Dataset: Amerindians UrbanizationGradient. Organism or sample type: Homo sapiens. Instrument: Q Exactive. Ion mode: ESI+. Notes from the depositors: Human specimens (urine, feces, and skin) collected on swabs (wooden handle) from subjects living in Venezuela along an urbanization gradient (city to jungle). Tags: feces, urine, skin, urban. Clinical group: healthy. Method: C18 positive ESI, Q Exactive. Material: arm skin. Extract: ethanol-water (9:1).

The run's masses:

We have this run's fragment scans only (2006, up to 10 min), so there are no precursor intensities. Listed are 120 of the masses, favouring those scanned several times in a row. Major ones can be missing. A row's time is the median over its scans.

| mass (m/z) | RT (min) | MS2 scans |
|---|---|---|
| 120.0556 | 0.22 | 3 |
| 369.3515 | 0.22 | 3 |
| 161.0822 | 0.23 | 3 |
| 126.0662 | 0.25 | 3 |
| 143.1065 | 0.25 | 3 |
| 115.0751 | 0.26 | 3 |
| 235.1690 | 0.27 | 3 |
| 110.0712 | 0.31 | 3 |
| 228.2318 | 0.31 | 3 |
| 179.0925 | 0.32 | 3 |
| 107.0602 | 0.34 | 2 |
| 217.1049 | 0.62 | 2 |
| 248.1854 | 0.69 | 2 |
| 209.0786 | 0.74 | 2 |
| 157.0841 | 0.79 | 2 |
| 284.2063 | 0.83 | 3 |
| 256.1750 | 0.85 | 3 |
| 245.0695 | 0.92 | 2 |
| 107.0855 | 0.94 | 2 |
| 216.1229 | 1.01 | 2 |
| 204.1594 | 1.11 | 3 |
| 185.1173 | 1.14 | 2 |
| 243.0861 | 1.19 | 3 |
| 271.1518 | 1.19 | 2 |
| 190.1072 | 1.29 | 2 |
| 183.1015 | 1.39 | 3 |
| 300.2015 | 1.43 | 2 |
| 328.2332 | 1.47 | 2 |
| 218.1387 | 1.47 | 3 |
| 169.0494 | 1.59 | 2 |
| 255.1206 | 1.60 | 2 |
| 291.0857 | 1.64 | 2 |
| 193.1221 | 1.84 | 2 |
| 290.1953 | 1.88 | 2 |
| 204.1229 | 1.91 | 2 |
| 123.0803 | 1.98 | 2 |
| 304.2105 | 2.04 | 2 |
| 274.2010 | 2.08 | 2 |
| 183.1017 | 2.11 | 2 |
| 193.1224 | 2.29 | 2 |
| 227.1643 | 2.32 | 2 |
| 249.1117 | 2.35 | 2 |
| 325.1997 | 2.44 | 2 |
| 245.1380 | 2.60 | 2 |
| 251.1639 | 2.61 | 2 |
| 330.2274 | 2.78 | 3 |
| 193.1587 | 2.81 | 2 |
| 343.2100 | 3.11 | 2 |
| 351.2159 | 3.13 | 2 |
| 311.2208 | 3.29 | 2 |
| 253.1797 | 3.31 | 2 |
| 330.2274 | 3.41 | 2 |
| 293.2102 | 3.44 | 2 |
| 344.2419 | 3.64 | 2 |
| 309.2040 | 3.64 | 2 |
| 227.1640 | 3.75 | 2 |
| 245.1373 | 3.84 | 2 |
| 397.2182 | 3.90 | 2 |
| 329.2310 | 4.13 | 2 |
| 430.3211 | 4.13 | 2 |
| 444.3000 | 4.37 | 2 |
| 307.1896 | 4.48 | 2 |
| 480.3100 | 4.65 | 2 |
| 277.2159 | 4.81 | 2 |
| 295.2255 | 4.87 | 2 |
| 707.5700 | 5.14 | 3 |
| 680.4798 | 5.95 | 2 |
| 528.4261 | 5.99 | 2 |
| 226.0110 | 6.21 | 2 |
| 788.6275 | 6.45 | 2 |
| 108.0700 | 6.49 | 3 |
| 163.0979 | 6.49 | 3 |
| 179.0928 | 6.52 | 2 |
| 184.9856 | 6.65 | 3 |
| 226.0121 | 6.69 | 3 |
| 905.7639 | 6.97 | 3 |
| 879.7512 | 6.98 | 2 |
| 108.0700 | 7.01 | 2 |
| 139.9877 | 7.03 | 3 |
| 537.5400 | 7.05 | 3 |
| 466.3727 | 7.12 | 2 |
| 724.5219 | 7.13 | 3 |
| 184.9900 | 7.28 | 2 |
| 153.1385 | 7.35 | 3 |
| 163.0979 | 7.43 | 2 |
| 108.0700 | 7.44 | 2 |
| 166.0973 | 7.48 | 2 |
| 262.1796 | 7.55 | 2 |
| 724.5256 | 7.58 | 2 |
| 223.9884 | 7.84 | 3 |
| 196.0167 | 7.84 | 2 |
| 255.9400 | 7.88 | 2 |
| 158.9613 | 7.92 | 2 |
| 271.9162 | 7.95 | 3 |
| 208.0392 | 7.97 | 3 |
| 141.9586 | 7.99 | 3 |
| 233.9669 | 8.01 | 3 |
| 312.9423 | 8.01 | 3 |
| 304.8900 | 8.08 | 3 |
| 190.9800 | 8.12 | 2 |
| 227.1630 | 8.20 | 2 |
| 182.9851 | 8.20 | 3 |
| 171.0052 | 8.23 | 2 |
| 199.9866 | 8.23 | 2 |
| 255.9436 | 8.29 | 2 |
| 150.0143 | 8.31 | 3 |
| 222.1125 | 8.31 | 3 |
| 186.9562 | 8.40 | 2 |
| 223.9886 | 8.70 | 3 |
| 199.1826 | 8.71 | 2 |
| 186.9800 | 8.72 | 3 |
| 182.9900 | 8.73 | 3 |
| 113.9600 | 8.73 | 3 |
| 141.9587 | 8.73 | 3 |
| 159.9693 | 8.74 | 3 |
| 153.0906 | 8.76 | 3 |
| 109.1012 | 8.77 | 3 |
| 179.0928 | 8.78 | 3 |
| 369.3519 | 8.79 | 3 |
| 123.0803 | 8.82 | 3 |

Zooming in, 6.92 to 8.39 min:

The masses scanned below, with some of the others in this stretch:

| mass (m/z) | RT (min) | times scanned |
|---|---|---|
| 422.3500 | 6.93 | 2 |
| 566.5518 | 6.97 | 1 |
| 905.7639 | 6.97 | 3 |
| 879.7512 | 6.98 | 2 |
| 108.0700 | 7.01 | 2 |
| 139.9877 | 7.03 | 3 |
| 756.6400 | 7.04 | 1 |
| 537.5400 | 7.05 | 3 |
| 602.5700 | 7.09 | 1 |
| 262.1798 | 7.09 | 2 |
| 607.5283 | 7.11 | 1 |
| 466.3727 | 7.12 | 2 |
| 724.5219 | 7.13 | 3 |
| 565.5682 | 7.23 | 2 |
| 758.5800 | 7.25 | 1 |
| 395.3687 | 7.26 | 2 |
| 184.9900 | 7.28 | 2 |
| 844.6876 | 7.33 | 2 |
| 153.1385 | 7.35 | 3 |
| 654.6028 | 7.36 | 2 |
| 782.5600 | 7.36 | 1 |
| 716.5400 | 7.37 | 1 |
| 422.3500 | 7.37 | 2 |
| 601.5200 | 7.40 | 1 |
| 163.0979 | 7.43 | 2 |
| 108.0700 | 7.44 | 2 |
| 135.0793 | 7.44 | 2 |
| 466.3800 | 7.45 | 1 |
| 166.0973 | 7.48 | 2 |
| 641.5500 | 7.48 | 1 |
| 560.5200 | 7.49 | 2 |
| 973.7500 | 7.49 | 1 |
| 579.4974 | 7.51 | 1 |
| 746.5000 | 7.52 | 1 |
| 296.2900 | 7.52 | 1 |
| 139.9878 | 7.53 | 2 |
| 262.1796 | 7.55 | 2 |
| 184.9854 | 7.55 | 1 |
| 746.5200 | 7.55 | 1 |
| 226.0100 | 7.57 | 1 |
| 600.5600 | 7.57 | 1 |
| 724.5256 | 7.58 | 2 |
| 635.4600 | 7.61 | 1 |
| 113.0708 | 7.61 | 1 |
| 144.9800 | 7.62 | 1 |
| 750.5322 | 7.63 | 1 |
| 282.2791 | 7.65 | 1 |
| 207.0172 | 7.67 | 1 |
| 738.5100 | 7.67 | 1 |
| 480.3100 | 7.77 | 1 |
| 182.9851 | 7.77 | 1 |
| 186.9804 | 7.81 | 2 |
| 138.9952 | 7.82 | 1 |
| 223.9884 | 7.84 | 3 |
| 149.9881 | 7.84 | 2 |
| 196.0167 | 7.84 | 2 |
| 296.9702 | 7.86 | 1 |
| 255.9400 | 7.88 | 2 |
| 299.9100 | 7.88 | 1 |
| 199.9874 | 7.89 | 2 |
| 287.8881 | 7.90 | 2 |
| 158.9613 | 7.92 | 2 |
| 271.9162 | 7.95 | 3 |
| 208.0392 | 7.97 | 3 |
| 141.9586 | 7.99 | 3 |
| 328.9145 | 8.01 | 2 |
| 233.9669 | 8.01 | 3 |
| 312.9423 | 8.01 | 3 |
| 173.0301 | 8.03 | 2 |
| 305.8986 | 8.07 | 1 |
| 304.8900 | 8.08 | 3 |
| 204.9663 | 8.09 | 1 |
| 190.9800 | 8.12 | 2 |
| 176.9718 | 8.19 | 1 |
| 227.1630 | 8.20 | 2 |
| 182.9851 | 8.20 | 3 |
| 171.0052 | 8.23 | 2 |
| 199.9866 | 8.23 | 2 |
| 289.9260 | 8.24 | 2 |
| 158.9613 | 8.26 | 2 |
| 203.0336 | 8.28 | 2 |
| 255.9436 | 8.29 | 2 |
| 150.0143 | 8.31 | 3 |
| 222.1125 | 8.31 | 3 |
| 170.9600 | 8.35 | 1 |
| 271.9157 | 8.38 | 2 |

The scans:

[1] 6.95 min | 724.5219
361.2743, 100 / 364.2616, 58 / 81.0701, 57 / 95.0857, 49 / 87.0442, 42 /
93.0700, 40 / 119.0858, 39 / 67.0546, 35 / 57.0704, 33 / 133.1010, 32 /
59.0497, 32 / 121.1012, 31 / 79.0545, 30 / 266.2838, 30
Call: Tentatively the lipid PE O-34:2 (C39H76NO7P, [M+Na]+). A better scan would help confirm this.
Peaks: m/z 57.0704 C4H9+; m/z 59.0497 C3H7O+; m/z 67.0546 C5H7+; m/z 79.0545 C6H7+; m/z 81.0701 C6H9+; m/z 87.0442 C4H7O2+; m/z 93.0700 C7H9+; m/z 95.0857 C7H11+; m/z 119.0858 C9H11+; m/z 266.2838 C18H36N+; m/z 361.2743 C23H37O3+

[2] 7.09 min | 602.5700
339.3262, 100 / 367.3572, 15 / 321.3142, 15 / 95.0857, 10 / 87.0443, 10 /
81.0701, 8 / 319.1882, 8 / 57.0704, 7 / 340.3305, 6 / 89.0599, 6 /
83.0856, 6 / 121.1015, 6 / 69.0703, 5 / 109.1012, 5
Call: Small ions: 109.1012 C8H13+, 95.0857 C7H11+, 89.0599 C4H9O2+, 87.0443 C4H7O2+, 83.0856 C6H11+, 81.0701 C6H9+, 69.0703 C5H9+, 57.0704 C4H9+. Tentative formulas, best first: C36H76NO5+, score 0.10.

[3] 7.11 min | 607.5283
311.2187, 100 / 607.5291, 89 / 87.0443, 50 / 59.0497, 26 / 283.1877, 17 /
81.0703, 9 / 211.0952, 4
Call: Small ions: 87.0443 C4H7O2+, 81.0703 C6H9+, 59.0497 C3H7O+. Tentative formulas, best first: C36H72NaO5+, score 0.10.

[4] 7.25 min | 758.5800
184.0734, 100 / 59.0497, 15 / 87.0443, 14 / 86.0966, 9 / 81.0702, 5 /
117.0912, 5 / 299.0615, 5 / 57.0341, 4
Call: Small ions: 87.0443 C4H7O2+, 86.0966 C5H12N+, 59.0497 C3H7O+.

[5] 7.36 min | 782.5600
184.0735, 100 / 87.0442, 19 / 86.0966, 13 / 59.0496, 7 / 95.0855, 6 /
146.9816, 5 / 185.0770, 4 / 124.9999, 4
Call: Small ions: 95.0855 C7H11+, 87.0442 C4H7O2+, 86.0966 C5H12N+, 59.0496 C3H7O+.

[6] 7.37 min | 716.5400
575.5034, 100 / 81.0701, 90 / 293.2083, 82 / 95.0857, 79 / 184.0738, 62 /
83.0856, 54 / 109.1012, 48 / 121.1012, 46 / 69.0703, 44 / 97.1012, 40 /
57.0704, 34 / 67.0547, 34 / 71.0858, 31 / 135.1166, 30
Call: Small ions: 135.1166 C10H15+, 109.1012 C8H13+, 97.1012 C7H13+, 95.0857 C7H11+, 83.0856 C6H11+, 81.0701 C6H9+, 71.0858 C5H11+, 69.0703 C5H9+, 67.0547 C5H7+, 57.0704 C4H9+.

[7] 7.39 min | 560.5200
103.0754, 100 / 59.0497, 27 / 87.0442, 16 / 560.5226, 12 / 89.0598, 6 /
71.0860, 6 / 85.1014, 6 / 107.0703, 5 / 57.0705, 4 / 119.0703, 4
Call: Small ions: 89.0598 C4H9O2+, 87.0442 C4H7O2+, 85.1014 C6H13+, 71.0860 C5H11+, 59.0497 C3H7O+.

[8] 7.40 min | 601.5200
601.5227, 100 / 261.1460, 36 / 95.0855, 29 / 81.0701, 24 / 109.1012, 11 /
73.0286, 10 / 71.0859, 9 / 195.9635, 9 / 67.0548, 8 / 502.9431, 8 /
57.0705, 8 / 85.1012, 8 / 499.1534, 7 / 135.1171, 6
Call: Best ion formula, uncertain: C39H69O4+.
Peaks: m/z 57.0705 C4H9+; m/z 67.0548 C5H7+; m/z 71.0859 C5H11+; m/z 73.0286 C3H5O2+; m/z 81.0701 C6H9+; m/z 85.1012 C6H13+; m/z 95.0855 C7H11+; m/z 109.1012 C8H13+; m/z 135.1171 C10H15+; m/z 601.5227 C39H69O4+ precursor

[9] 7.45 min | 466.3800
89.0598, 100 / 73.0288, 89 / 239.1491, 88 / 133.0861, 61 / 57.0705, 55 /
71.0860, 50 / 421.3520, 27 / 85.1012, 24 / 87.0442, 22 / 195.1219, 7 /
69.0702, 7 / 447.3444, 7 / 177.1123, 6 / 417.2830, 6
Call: Small ions: 89.0598 C4H9O2+, 87.0442 C4H7O2+, 85.1012 C6H13+, 73.0288 C3H5O2+, 71.0860 C5H11+, 69.0702 C5H9+, 57.0705 C4H9+. Possible markers: 89.0598 (polyethylene glycol unit).

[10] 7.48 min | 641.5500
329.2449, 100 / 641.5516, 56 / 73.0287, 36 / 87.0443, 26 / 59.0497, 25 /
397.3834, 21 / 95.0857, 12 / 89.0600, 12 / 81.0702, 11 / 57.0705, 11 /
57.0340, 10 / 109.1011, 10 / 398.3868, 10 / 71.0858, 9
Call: [M+Na]+ of C40H74O4; a weak lead is 10-icosanoyloxyicosa-11,14-dienoic acid, CCCCCC=CCC=CC(CCCCCCCCC(=O)O)OC(=O)CCCCCCCCCCCCCCCCCCC or something close to it.
Peaks: m/z 57.0340 C3H5O+; m/z 57.0705 C4H9+; m/z 59.0497 C3H7O+; m/z 71.0858 C5H11+; m/z 73.0287 C3H5O2+; m/z 81.0702 C6H9+; m/z 87.0443 C4H7O2+; m/z 95.0857 C7H11+; m/z 109.1011 C8H13+; m/z 329.2449 C20H34NaO2+; m/z 397.3834 C29H49+; m/z 641.5516 C40H74NaO4+ precursor

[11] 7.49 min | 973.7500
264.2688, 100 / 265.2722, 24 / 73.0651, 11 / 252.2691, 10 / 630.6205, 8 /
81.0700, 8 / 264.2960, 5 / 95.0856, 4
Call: Small ions: 81.0700 C6H9+, 73.0651 C4H9O+.

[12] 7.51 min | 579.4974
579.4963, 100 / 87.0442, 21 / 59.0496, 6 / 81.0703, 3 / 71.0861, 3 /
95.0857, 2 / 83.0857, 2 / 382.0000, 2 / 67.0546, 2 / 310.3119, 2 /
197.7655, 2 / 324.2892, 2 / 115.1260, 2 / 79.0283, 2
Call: Best ion formula, uncertain: C36H67O5+. This ion alone may not settle the call.
Peaks: m/z 59.0496 C3H7O+; m/z 67.0546 C5H7+; m/z 71.0861 C5H11+; m/z 81.0703 C6H9+; m/z 83.0857 C6H11+; m/z 87.0442 C4H7O2+; m/z 95.0857 C7H11+; m/z 579.4963 C36H67O5+ precursor

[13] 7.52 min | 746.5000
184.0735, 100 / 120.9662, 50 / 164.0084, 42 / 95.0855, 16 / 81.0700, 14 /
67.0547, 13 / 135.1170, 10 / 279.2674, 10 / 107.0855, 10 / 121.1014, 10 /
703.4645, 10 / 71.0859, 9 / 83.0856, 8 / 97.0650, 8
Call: Small ions: 135.1170 C10H15+, 107.0855 C8H11+, 97.0650 C6H9O+, 95.0855 C7H11+, 83.0856 C6H11+, 81.0700 C6H9+, 71.0859 C5H11+, 67.0547 C5H7+.

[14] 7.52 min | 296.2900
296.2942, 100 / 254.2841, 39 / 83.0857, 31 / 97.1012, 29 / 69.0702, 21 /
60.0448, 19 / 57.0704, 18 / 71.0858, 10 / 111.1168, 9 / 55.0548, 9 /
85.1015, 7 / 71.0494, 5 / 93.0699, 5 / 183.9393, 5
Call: Small ions: 93.0699 C7H9+, 85.1015 C6H13+, 83.0857 C6H11+, 71.0858 C5H11+, 71.0494 C4H7O+, 69.0702 C5H9+, 60.0448 C2H6NO+, 57.0704 C4H9+, 55.0548 C4H7+.

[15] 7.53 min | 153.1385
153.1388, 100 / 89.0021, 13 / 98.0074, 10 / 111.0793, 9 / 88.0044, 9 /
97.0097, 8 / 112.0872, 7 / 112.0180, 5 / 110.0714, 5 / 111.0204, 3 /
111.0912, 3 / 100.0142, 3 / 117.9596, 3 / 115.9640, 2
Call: Composition C9H17N2+; not identified further. A better scan would help confirm this.

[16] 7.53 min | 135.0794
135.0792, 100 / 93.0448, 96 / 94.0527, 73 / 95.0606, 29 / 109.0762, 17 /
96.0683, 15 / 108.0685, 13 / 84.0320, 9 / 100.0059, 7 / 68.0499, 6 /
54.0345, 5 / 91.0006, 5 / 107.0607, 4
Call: Mass differences fit HCN to 108.0685. Small ions: 95.0606 C5H7N2+, 93.0448 C5H5N2+, 68.0499 C4H6N+.

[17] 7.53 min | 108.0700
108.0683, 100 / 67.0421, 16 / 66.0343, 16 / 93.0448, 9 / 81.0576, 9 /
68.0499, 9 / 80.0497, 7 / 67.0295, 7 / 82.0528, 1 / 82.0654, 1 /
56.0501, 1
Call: Small ions: 93.0448 C5H5N2+, 80.0497 C5H6N+, 68.0499 C4H6N+, 67.0295 C3H3N2+, 66.0343 C4H4N+.

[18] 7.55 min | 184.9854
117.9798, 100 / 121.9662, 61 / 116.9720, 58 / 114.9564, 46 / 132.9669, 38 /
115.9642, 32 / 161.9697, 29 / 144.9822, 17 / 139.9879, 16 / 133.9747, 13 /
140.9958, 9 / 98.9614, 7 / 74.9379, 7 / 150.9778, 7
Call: Reads as inorganic or metal-containing ion.

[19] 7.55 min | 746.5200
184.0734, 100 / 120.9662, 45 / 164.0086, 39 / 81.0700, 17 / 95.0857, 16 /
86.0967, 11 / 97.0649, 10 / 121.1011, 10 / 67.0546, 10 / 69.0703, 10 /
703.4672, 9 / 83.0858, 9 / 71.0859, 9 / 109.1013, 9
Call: Small ions: 109.1013 C8H13+, 97.0649 C6H9O+, 95.0857 C7H11+, 86.0967 C5H12N+, 83.0858 C6H11+, 81.0700 C6H9+, 71.0859 C5H11+, 69.0703 C5H9+, 67.0546 C5H7+.

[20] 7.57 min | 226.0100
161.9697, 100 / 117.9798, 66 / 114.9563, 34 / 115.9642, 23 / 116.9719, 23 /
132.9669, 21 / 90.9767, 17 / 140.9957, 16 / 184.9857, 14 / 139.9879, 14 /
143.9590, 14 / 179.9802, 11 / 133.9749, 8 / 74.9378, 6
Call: Reads as inorganic or metal-containing ion.

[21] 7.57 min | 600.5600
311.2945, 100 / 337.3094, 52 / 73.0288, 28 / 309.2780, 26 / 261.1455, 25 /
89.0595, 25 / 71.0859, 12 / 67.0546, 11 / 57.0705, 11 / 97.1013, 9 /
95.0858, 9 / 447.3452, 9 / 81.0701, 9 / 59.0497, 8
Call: Small ions: 97.1013 C7H13+, 95.0858 C7H11+, 89.0595 C4H9O2+, 81.0701 C6H9+, 73.0288 C3H5O2+, 71.0859 C5H11+, 67.0546 C5H7+, 59.0497 C3H7O+, 57.0705 C4H9+. Possible markers: 89.0595 (polyethylene glycol unit).

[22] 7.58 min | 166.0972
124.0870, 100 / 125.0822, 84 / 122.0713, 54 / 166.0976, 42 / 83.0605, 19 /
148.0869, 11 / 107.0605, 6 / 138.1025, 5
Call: Ion C8H12N3O+, likely [M+H]+ of C8H11N3O; structure open.
Candidates for C8H11N3O [M+H]+, with the chance of each: N-[(2-methylpyrimidin-4-yl)methyl]acetamide, CC(=O)NCc1ccnc(C)n1 5%; CC(=O)Cc1cnc(C)nc1N (in silico) 5%; Cc1ncc(CCC=O)c(N)n1 (in silico) 3%; something else 87%
Peaks: m/z 83.0605 C4H7N2+ (C4H5NO lost); m/z 107.0605 C6H7N2+ (C2H5NO lost); m/z 122.0713 C6H8N3+ (C2H4O lost); m/z 124.0870 C6H10N3+ (C2H2O lost); m/z 138.1025 C7H12N3+ (CO lost); m/z 148.0869 C8H10N3+ (H2O lost); m/z 166.0976 C8H12N3O+ precursor

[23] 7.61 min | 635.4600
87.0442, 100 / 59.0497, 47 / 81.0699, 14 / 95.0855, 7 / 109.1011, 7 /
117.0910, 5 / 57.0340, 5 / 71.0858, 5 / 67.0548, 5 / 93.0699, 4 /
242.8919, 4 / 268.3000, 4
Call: Small ions: 109.1011 C8H13+, 95.0855 C7H11+, 87.0442 C4H7O2+, 81.0699 C6H9+, 71.0858 C5H11+, 59.0497 C3H7O+, 57.0340 C3H5O+.

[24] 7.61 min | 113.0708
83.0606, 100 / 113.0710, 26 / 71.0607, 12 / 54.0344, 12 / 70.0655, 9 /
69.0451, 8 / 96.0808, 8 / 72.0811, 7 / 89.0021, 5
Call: Ion C5H9N2O+, likely [M+H]+ of C5H8N2O; structure open.
Peaks: m/z 54.0344 C3H4N+ (C2H5NO lost); m/z 69.0451 C3H5N2+ (C2H4O lost); m/z 70.0655 C4H8N+ (HNCO lost); m/z 71.0607 C3H7N2+ (C2H2O lost); m/z 83.0606 C4H7N2+ (CH2O lost); m/z 113.0710 C5H9N2O+ precursor

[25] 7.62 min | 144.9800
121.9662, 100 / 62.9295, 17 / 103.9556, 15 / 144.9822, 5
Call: Reads as inorganic or metal-containing ion. A better scan would help confirm this.

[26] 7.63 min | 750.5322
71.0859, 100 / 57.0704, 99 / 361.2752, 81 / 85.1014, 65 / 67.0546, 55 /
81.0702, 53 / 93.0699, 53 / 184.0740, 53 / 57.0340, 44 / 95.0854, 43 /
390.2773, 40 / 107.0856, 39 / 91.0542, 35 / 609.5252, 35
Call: Small ions: 107.0856 C8H11+, 95.0854 C7H11+, 93.0699 C7H9+, 91.0542 C7H7+, 85.1014 C6H13+, 81.0702 C6H9+, 71.0859 C5H11+, 67.0546 C5H7+, 57.0704 C4H9+, 57.0340 C3H5O+. Possible markers: 91.0542 (benzyl or tropylium). Tentative formulas, best first: C46H72NO7+, score 0.13.

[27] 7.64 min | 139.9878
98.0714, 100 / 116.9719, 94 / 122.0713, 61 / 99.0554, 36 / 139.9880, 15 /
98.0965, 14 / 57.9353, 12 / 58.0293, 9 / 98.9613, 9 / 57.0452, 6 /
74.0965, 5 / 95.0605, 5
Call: Reads as inorganic or metal-containing ion. A better scan would help confirm this.

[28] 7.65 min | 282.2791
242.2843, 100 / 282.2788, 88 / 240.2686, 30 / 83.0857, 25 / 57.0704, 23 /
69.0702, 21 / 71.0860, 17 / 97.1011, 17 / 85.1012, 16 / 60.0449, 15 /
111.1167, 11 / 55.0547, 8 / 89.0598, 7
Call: Best ion formula, uncertain: C18H36NO+.
Candidates for C18H37NO2 [M+H-H2O]+, with the chance of each: N-[(2S,3R)-3-hydroxyhexadecan-2-yl]acetamide, CCCCCCCCCCCCCC(O)C(C)NC(C)=O 13%; N-(16-hydroxyhexadecyl)acetamide, CC(=O)NCCCCCCCCCCCCCCCCO 5%; N-(1-hydroxyhexadecan-2-yl)acetamide, CCCCCCCCCCCCCCC(CO)NC(C)=O 3%; something else 79%
Peaks: m/z 55.0547 C4H7+; m/z 57.0704 C4H9+; m/z 60.0449 C2H6NO+; m/z 69.0702 C5H9+; m/z 71.0860 C5H11+; m/z 83.0857 C6H11+; m/z 85.1012 C6H13+; m/z 97.1011 C7H13+; m/z 111.1167 C8H15+; m/z 240.2686 C16H34N+ (C2H2O lost); m/z 282.2788 C18H36NO+ precursor

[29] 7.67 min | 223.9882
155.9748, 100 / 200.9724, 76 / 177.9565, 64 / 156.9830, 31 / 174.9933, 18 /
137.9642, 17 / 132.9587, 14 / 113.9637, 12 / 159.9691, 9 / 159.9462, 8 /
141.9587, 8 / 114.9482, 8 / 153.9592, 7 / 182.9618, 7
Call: Reads as inorganic or metal-containing ion.

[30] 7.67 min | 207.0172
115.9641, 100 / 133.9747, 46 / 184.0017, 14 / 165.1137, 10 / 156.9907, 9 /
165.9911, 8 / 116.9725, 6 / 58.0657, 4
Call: Reads as inorganic or metal-containing ion. A better scan would help confirm this.

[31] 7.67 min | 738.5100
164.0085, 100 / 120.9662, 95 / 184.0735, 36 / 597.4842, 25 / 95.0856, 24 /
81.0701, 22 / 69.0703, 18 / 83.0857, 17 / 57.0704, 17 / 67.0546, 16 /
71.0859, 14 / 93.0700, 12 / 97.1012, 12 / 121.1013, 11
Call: Small ions: 97.1012 C7H13+, 95.0856 C7H11+, 93.0700 C7H9+, 83.0857 C6H11+, 81.0701 C6H9+, 71.0859 C5H11+, 69.0703 C5H9+, 67.0546 C5H7+, 57.0704 C4H9+.

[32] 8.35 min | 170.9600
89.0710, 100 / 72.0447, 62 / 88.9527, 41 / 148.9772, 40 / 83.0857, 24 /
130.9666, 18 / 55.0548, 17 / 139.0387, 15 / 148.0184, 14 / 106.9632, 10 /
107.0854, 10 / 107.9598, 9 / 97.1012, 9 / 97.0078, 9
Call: Unknown.

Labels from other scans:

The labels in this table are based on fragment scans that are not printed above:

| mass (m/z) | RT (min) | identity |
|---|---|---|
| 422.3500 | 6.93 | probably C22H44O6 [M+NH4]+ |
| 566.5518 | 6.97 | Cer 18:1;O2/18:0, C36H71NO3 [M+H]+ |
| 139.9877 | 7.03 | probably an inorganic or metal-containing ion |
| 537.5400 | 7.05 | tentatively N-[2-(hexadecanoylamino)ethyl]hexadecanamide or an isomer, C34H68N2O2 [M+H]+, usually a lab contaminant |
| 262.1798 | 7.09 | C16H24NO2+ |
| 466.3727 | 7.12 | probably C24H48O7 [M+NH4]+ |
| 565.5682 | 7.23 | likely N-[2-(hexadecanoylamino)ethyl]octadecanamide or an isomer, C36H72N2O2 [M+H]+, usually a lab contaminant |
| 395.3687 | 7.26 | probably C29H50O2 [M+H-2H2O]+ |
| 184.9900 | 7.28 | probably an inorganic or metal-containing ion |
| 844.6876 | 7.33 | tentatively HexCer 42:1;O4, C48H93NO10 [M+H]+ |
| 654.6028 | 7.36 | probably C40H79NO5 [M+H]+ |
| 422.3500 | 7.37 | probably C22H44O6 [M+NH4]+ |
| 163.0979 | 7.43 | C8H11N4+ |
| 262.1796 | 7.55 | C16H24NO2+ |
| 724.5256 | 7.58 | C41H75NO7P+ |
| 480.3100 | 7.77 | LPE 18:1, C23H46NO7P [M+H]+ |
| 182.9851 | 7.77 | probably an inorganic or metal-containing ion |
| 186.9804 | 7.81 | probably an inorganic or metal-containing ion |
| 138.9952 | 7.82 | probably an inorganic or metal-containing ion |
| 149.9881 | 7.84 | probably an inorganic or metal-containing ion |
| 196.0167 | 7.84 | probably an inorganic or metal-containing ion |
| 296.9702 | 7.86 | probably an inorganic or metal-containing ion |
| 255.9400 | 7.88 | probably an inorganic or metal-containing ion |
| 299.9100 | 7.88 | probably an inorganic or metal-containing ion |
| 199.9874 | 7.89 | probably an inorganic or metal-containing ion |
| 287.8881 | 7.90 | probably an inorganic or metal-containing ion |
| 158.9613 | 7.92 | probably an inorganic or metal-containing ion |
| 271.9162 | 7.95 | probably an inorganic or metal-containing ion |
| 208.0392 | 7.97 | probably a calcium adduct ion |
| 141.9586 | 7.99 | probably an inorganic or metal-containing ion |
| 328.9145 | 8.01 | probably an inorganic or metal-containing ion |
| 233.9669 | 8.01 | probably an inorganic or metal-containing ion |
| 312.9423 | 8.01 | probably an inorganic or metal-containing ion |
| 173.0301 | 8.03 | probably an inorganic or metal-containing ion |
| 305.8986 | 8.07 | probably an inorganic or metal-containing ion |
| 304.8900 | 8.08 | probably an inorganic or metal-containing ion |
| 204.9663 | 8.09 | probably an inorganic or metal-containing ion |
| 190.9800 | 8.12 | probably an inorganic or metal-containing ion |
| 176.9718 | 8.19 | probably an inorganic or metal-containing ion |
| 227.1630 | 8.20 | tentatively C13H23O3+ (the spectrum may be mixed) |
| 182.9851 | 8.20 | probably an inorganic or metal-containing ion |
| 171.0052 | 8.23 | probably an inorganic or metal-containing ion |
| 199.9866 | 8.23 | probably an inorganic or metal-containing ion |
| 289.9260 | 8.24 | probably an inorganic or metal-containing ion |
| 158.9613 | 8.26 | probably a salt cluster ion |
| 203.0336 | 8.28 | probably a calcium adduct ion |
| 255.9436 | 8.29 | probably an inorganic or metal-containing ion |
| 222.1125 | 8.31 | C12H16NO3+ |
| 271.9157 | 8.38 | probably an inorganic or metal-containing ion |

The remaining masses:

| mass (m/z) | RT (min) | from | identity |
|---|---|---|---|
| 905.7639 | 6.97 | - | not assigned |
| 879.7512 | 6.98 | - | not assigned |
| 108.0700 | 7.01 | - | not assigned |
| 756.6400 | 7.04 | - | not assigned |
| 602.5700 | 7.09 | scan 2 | not assigned |
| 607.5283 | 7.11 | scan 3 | not assigned |
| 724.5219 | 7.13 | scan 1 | tentatively PE O-34:2, C39H76NO7P [M+Na]+ |
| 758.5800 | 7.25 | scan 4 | not assigned |
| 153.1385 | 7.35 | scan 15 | probably C9H17N2+ |
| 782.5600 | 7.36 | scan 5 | not assigned |
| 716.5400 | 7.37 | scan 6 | not assigned |
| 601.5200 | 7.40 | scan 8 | tentatively C39H69O4+ |
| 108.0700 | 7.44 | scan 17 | not assigned |
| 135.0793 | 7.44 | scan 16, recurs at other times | not assigned (perhaps background, or a peak's tail) |
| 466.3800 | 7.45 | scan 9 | not assigned |
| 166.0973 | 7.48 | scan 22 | probably C8H11N3O [M+H]+ |
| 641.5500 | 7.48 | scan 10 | tentatively 10-icosanoyloxyicosa-11,14-dienoic acid or an isomer, C40H74O4 [M+Na]+ |
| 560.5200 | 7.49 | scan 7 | not assigned |
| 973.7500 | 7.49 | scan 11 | not assigned |
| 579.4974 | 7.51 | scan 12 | tentatively C36H67O5+ |
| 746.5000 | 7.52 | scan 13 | not assigned |
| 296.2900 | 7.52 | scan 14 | not assigned |
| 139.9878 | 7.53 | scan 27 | probably an inorganic or metal-containing ion |
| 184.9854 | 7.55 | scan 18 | probably an inorganic or metal-containing ion |
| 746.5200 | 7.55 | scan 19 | not assigned |
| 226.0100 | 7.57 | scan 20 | probably an inorganic or metal-containing ion |
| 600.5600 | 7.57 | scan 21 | not assigned |
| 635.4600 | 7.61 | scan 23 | not assigned |
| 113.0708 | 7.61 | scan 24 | probably C5H8N2O [M+H]+ |
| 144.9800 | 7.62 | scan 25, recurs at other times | probably an inorganic or metal-containing ion (perhaps background, or a peak's tail) |
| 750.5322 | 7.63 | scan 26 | not assigned |
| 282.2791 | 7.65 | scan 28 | tentatively C18H36NO+ |
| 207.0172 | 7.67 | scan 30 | probably an inorganic or metal-containing ion |
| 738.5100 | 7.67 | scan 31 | not assigned |
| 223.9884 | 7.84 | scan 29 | probably an inorganic or metal-containing ion |
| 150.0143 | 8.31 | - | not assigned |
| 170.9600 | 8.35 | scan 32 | not assigned |